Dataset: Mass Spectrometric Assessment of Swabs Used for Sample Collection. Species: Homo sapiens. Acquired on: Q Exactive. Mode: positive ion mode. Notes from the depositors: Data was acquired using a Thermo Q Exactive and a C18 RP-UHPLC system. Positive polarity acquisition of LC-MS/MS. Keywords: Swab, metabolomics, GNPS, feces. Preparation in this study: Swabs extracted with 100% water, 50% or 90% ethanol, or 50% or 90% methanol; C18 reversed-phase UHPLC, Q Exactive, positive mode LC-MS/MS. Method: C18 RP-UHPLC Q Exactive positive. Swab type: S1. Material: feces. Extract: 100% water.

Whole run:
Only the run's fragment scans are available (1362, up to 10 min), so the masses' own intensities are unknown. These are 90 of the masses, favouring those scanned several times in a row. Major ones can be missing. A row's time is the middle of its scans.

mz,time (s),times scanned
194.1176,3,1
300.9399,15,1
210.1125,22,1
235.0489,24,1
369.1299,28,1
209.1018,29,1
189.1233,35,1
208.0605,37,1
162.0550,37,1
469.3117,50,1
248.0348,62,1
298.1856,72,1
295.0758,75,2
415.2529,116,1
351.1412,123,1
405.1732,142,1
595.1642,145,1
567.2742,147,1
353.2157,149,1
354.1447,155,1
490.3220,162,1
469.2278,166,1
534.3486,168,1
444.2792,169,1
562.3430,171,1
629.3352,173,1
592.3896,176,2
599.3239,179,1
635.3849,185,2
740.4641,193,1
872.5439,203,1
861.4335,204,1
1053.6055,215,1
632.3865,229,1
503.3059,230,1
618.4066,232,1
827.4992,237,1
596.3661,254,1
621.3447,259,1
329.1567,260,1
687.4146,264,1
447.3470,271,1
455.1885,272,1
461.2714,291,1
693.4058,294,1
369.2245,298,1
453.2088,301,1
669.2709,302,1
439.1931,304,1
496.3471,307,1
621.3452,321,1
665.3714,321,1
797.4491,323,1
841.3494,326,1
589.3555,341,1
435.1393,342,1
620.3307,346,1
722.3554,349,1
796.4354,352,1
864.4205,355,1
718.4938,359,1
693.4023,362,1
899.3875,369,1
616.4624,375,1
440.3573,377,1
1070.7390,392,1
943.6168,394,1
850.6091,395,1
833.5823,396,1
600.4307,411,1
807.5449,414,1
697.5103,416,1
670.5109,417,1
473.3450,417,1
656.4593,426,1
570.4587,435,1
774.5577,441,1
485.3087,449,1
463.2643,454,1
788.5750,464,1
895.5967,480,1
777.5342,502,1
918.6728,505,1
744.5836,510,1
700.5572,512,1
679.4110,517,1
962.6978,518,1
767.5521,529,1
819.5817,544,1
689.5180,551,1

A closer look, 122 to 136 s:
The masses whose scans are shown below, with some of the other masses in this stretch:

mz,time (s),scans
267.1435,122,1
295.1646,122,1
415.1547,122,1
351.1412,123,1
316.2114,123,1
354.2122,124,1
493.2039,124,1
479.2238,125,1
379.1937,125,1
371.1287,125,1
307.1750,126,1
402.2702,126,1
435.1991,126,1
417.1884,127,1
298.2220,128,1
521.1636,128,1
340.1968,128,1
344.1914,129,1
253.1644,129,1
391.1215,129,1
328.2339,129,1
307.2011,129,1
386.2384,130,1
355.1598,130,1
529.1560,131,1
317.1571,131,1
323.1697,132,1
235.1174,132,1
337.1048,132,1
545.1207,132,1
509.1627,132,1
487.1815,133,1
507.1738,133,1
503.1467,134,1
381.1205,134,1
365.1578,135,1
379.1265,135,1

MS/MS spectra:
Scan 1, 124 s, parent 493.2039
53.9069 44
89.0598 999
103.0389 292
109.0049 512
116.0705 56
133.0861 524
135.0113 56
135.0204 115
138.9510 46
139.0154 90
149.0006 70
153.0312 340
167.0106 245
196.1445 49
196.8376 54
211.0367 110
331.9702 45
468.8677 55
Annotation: Small ions: 116.0705 C5H10NO2+, 103.0389 C4H7O3+, 89.0598 C4H9O2+. Often a marker: 89.0598 (polyethylene glycol unit); isomers are possible.

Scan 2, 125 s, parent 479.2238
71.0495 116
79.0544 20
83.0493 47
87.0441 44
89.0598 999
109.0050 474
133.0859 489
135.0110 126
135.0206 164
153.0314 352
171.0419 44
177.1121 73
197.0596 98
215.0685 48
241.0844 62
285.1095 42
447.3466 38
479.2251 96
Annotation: Ion C18H40O12P+, likely [M+H]+ of C18H39O12P; structure open.
Ranked candidates for C18H39O12P [M+H]+:
  O=P(O)(O)CCOCCOCCOCCOCCOCCOCCOCCOCCO (in silico): 0.16
  tris[2-[2-(2-hydroxyethoxy)ethoxy]ethyl] phosphite, OCCOCCOCCOP(OCCOCCOCCO)OCCOCCOCCO: 0.10
  not listed: 0.74
Assigned peaks:
  479.2251 = precursor
  285.1095 = C10H22O7P+
  241.0844 = C8H18O6P+
  215.0685 = C6H16O6P+
  197.0596 = C13H9O2+
  171.0419 = C4H12O5P+
  153.0314 = C4H10O4P+
  135.0206 = C4H8O3P+
  109.0050 = C2H6O3P+
  89.0598 = C4H9O2+
  87.0441 = C4H7O2+
  83.0493 = C5H7O+
  71.0495 = C4H7O+

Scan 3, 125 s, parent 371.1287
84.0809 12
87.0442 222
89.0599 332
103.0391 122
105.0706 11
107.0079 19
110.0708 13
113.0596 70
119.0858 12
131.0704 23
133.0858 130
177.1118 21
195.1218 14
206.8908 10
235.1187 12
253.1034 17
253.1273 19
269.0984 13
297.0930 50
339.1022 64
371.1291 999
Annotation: Formula candidates: C12H23N2O11+, score 0.33. Losses from the precursor: CH4O to 339.1022. Small ions: 131.0704 C6H11O3+, 113.0596 C6H9O2+, 103.0391 C4H7O3+, 89.0599 C4H9O2+, 87.0442 C4H7O2+. Often a marker: 89.0599 (polyethylene glycol unit); isomers are possible.

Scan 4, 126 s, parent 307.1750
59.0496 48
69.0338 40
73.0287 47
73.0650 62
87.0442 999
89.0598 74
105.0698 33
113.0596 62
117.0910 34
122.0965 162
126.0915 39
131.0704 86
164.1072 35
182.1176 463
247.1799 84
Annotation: Small ions: 131.0704 C6H11O3+, 122.0965 C8H12N+, 113.0596 C6H9O2+, 89.0598 C4H9O2+, 87.0442 C4H7O2+, 73.0650 C4H9O+.

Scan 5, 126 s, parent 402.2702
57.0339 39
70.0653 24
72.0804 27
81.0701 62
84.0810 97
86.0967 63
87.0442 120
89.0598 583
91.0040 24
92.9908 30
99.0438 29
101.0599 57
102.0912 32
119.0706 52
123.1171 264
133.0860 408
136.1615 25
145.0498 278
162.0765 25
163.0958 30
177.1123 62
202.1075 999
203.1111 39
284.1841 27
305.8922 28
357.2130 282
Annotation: Tentative composition C17H40NO9+.
Assigned peaks:
  357.2130 = C15H33O9+ loss of C2H7N
  202.1075 = C9H16NO4+
  145.0498 = C6H9O4+
  123.1171 = C9H15+
  119.0706 = C5H11O3+
  101.0599 = C5H9O2+
  89.0598 = C4H9O2+
  87.0442 = C4H7O2+
  81.0701 = C6H9+

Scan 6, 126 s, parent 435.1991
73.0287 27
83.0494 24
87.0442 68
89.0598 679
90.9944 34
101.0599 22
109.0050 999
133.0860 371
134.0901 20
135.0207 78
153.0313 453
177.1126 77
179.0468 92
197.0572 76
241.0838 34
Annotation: Small ions: 89.0598 C4H9O2+, 87.0442 C4H7O2+. Often a marker: 89.0598 (polyethylene glycol unit); isomers are possible.

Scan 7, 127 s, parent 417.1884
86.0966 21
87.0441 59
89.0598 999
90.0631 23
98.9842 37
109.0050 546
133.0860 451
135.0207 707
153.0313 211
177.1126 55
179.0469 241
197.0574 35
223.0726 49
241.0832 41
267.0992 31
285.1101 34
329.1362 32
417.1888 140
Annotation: Formula candidates: C21H30NaO7+, score 0.30. Small ions: 89.0598 C4H9O2+, 87.0441 C4H7O2+. Often a marker: 89.0598 (polyethylene glycol unit); isomers are possible.

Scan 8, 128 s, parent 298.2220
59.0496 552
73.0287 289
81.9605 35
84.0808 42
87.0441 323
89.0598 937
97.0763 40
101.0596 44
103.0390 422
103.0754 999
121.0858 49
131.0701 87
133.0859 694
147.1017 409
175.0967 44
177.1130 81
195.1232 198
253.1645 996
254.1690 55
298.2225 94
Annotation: Tentative composition C13H32NO6+.
Ranked candidates for C13H28O6 [M+NH4]+:
  1,1-diethoxy-2-[2-[2-(2-methoxyethoxy)ethoxy]ethoxy]ethane, CCOC(COCCOCCOCCOC)OCC: 0.12
  not listed: 0.88
Assigned peaks:
  298.2225 = precursor
  253.1645 = C11H25O6+ loss of C2H7N
  195.1232 = C8H19O5+
  147.1017 = C7H15O3+
  131.0701 = C6H11O3+
  121.0858 = C5H13O3+
  103.0754 = C5H11O2+
  103.0390 = C4H7O3+
  101.0596 = C5H9O2+
  89.0598 = C4H9O2+
  87.0441 = C4H7O2+
  73.0287 = C3H5O2+
  59.0496 = C3H7O+

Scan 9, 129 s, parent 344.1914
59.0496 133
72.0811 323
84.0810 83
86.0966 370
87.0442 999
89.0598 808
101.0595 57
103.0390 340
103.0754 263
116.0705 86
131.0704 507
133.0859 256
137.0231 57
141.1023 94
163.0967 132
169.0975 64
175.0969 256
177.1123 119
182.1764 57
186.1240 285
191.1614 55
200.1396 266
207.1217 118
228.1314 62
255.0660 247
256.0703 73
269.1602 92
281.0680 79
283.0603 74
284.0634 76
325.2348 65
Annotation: Tentative composition C13H30NO9+. This scan alone may not settle the call.
Assigned peaks:
  269.1602 = C11H25O7+ loss of C2H5NO2
  175.0969 = C8H15O4+
  163.0967 = C7H15O4+
  137.0231 = C7H5O3+
  131.0704 = C6H11O3+
  103.0754 = C5H11O2+
  103.0390 = C4H7O3+
  101.0595 = C5H9O2+
  89.0598 = C4H9O2+
  87.0442 = C4H7O2+
  59.0496 = C3H7O+

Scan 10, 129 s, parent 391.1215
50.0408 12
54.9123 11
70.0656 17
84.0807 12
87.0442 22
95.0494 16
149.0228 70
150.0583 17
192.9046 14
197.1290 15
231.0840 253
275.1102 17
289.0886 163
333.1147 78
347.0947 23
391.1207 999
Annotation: Small ions: 95.0494 C6H7O+, 87.0442 C4H7O2+, 70.0656 C4H8N+.

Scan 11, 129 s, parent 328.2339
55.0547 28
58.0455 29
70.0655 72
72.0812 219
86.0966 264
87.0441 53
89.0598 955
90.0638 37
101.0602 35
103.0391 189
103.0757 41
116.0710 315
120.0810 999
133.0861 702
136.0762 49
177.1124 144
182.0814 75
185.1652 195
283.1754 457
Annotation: Losses from the precursor: C2H7N to 283.1754. Small ions: 120.0810 C8H10N+, 116.0710 C5H10NO2+, 103.0391 C4H7O3+, 89.0598 C4H9O2+, 87.0441 C4H7O2+, 86.0966 C5H12N+, 72.0812 C4H10N+, 70.0655 C4H8N+. Often a marker: 120.0810 (phenylalanine immonium), 89.0598 (polyethylene glycol unit), 86.0966 (leucine or isoleucine immonium); isomers are possible.

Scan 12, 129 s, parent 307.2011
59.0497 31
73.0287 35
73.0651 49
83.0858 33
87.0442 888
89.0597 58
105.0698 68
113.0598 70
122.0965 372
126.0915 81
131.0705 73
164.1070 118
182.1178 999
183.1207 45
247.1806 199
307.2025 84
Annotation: Ion C17H27N2O3+, likely [M+H]+ of C17H26N2O3; structure open.
Assigned peaks:
  307.2025 = precursor
  247.1806 = C15H23N2O+ loss of C2H4O2
  182.1178 = C10H16NO2+
  164.1070 = C10H14NO+
  131.0705 = C6H11O3+
  126.0915 = C7H12NO+
  122.0965 = C8H12N+
  113.0598 = C6H9O2+
  105.0698 = C8H9+
  87.0442 = C4H7O2+
  73.0651 = C4H9O+

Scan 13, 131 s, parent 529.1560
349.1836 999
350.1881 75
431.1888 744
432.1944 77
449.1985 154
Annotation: Tentative composition C18H34NaO14S+. This ion alone may not settle the call.
Assigned peaks:
  449.1985 = C18H34NaO11+ loss of SO3
  431.1888 = C18H32NaO10+ loss of H2O4S
  349.1836 = C14H30NaO8+

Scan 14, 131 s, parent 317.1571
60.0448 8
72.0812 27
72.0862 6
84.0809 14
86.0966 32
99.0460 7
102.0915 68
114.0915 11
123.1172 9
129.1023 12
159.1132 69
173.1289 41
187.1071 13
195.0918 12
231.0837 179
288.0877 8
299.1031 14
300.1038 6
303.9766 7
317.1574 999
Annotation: Small ions: 173.1289 C8H17N2O2+, 159.1132 C7H15N2O2+, 129.1023 C6H13N2O+, 114.0915 C6H12NO+, 102.0915 C5H12NO+, 86.0966 C5H12N+, 84.0809 C5H10N+, 72.0812 C4H10N+. Often a marker: 86.0966 (leucine or isoleucine immonium); isomers are possible.

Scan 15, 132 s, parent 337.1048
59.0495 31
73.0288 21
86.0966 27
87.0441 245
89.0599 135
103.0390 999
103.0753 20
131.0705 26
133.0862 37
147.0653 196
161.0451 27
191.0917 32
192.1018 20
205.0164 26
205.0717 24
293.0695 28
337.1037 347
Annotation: Formula candidates: C12H21N2O7S+, score 0.08. Small ions: 147.0653 C6H11O4+, 103.0390 C4H7O3+, 89.0599 C4H9O2+, 87.0441 C4H7O2+.

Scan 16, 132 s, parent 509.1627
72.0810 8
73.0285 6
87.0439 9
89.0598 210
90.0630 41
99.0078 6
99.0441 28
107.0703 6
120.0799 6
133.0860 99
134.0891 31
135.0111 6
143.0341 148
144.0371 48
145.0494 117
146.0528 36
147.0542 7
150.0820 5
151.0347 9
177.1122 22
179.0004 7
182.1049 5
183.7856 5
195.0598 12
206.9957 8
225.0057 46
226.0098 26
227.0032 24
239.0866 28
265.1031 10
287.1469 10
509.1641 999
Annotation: Small ions: 143.0341 C6H7O4+, 99.0441 C5H7O2+, 89.0598 C4H9O2+. Often a marker: 89.0598 (polyethylene glycol unit); isomers are possible.

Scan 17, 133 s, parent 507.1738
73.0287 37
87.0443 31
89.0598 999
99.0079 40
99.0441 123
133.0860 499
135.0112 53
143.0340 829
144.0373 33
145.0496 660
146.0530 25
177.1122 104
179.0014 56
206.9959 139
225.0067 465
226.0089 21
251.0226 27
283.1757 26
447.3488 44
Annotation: Ion C18H35O14S+, likely [M+H]+ of C18H34O14S; structure open.
Ranked candidates for C18H34O14S [M+H]+:
  O=C(O)CC(C(=O)OCCOCCOCCOCCOCCOCCOCCO)S(=O)(=O)O (in silico): 0.09
  O=C(CC(C(=O)O)S(=O)(=O)O)OCCOCCOCCOCCOCCOCCOCCO (in silico): 0.05
  not listed: 0.86
Assigned peaks:
  225.0067 = C6H9O7S+
  206.9959 = C6H7O6S+
  179.0014 = C5H7O5S+
  145.0496 = C6H9O4+
  143.0340 = C6H7O4+
  135.0112 = C4H7O3S+
  99.0441 = C5H7O2+
  99.0079 = C4H3O3+
  89.0598 = C4H9O2+

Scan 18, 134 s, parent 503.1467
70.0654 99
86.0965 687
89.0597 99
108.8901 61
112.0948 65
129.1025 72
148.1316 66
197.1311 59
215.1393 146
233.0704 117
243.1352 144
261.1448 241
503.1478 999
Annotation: Formula candidates: C15H27N4O15+, score 0.12. Small ions: 129.1025 C6H13N2O+, 89.0597 C4H9O2+, 86.0965 C5H12N+, 70.0654 C4H8N+. Often a marker: 86.0965 (leucine or isoleucine immonium); isomers are possible.

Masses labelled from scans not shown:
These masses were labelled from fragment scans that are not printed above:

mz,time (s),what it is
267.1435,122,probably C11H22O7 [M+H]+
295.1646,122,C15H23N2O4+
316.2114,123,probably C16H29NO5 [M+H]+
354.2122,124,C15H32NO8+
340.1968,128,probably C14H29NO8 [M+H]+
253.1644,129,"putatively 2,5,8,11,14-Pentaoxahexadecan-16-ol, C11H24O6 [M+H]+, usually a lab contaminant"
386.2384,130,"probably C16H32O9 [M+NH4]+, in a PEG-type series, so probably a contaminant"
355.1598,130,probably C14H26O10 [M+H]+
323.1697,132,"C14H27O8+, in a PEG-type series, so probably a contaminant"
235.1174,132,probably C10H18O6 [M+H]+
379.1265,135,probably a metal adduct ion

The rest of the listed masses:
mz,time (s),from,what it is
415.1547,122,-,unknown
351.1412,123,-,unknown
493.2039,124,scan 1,unknown
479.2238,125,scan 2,probably C18H39O12P [M+H]+
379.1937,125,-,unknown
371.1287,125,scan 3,unknown
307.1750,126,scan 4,unknown
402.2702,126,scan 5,tentatively C17H40NO9+
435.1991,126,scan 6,unknown
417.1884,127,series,"probably a PEG-type polymer or detergent, in a series 44.026 Da apart in neutral mass"
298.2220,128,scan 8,tentatively C13H32NO6+
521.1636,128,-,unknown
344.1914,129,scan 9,tentatively C13H30NO9+
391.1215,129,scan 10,unknown
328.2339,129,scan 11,unknown
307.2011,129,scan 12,probably C17H26N2O3 [M+H]+
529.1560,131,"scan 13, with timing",probably [M+Na]+ of the molecule that gives 507.1738 (C18H34O14S)
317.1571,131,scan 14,unknown
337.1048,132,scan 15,unknown
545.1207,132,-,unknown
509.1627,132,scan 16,unknown
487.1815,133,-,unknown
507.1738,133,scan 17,probably C18H34O14S [M+H]+
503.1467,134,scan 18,unknown
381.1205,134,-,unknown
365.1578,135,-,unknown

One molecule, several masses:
- At 133 s, 2 masses probably come from one molecule, C18H34O14S: 507.1738 [M+H]+ and 529.1560 [M+Na]+.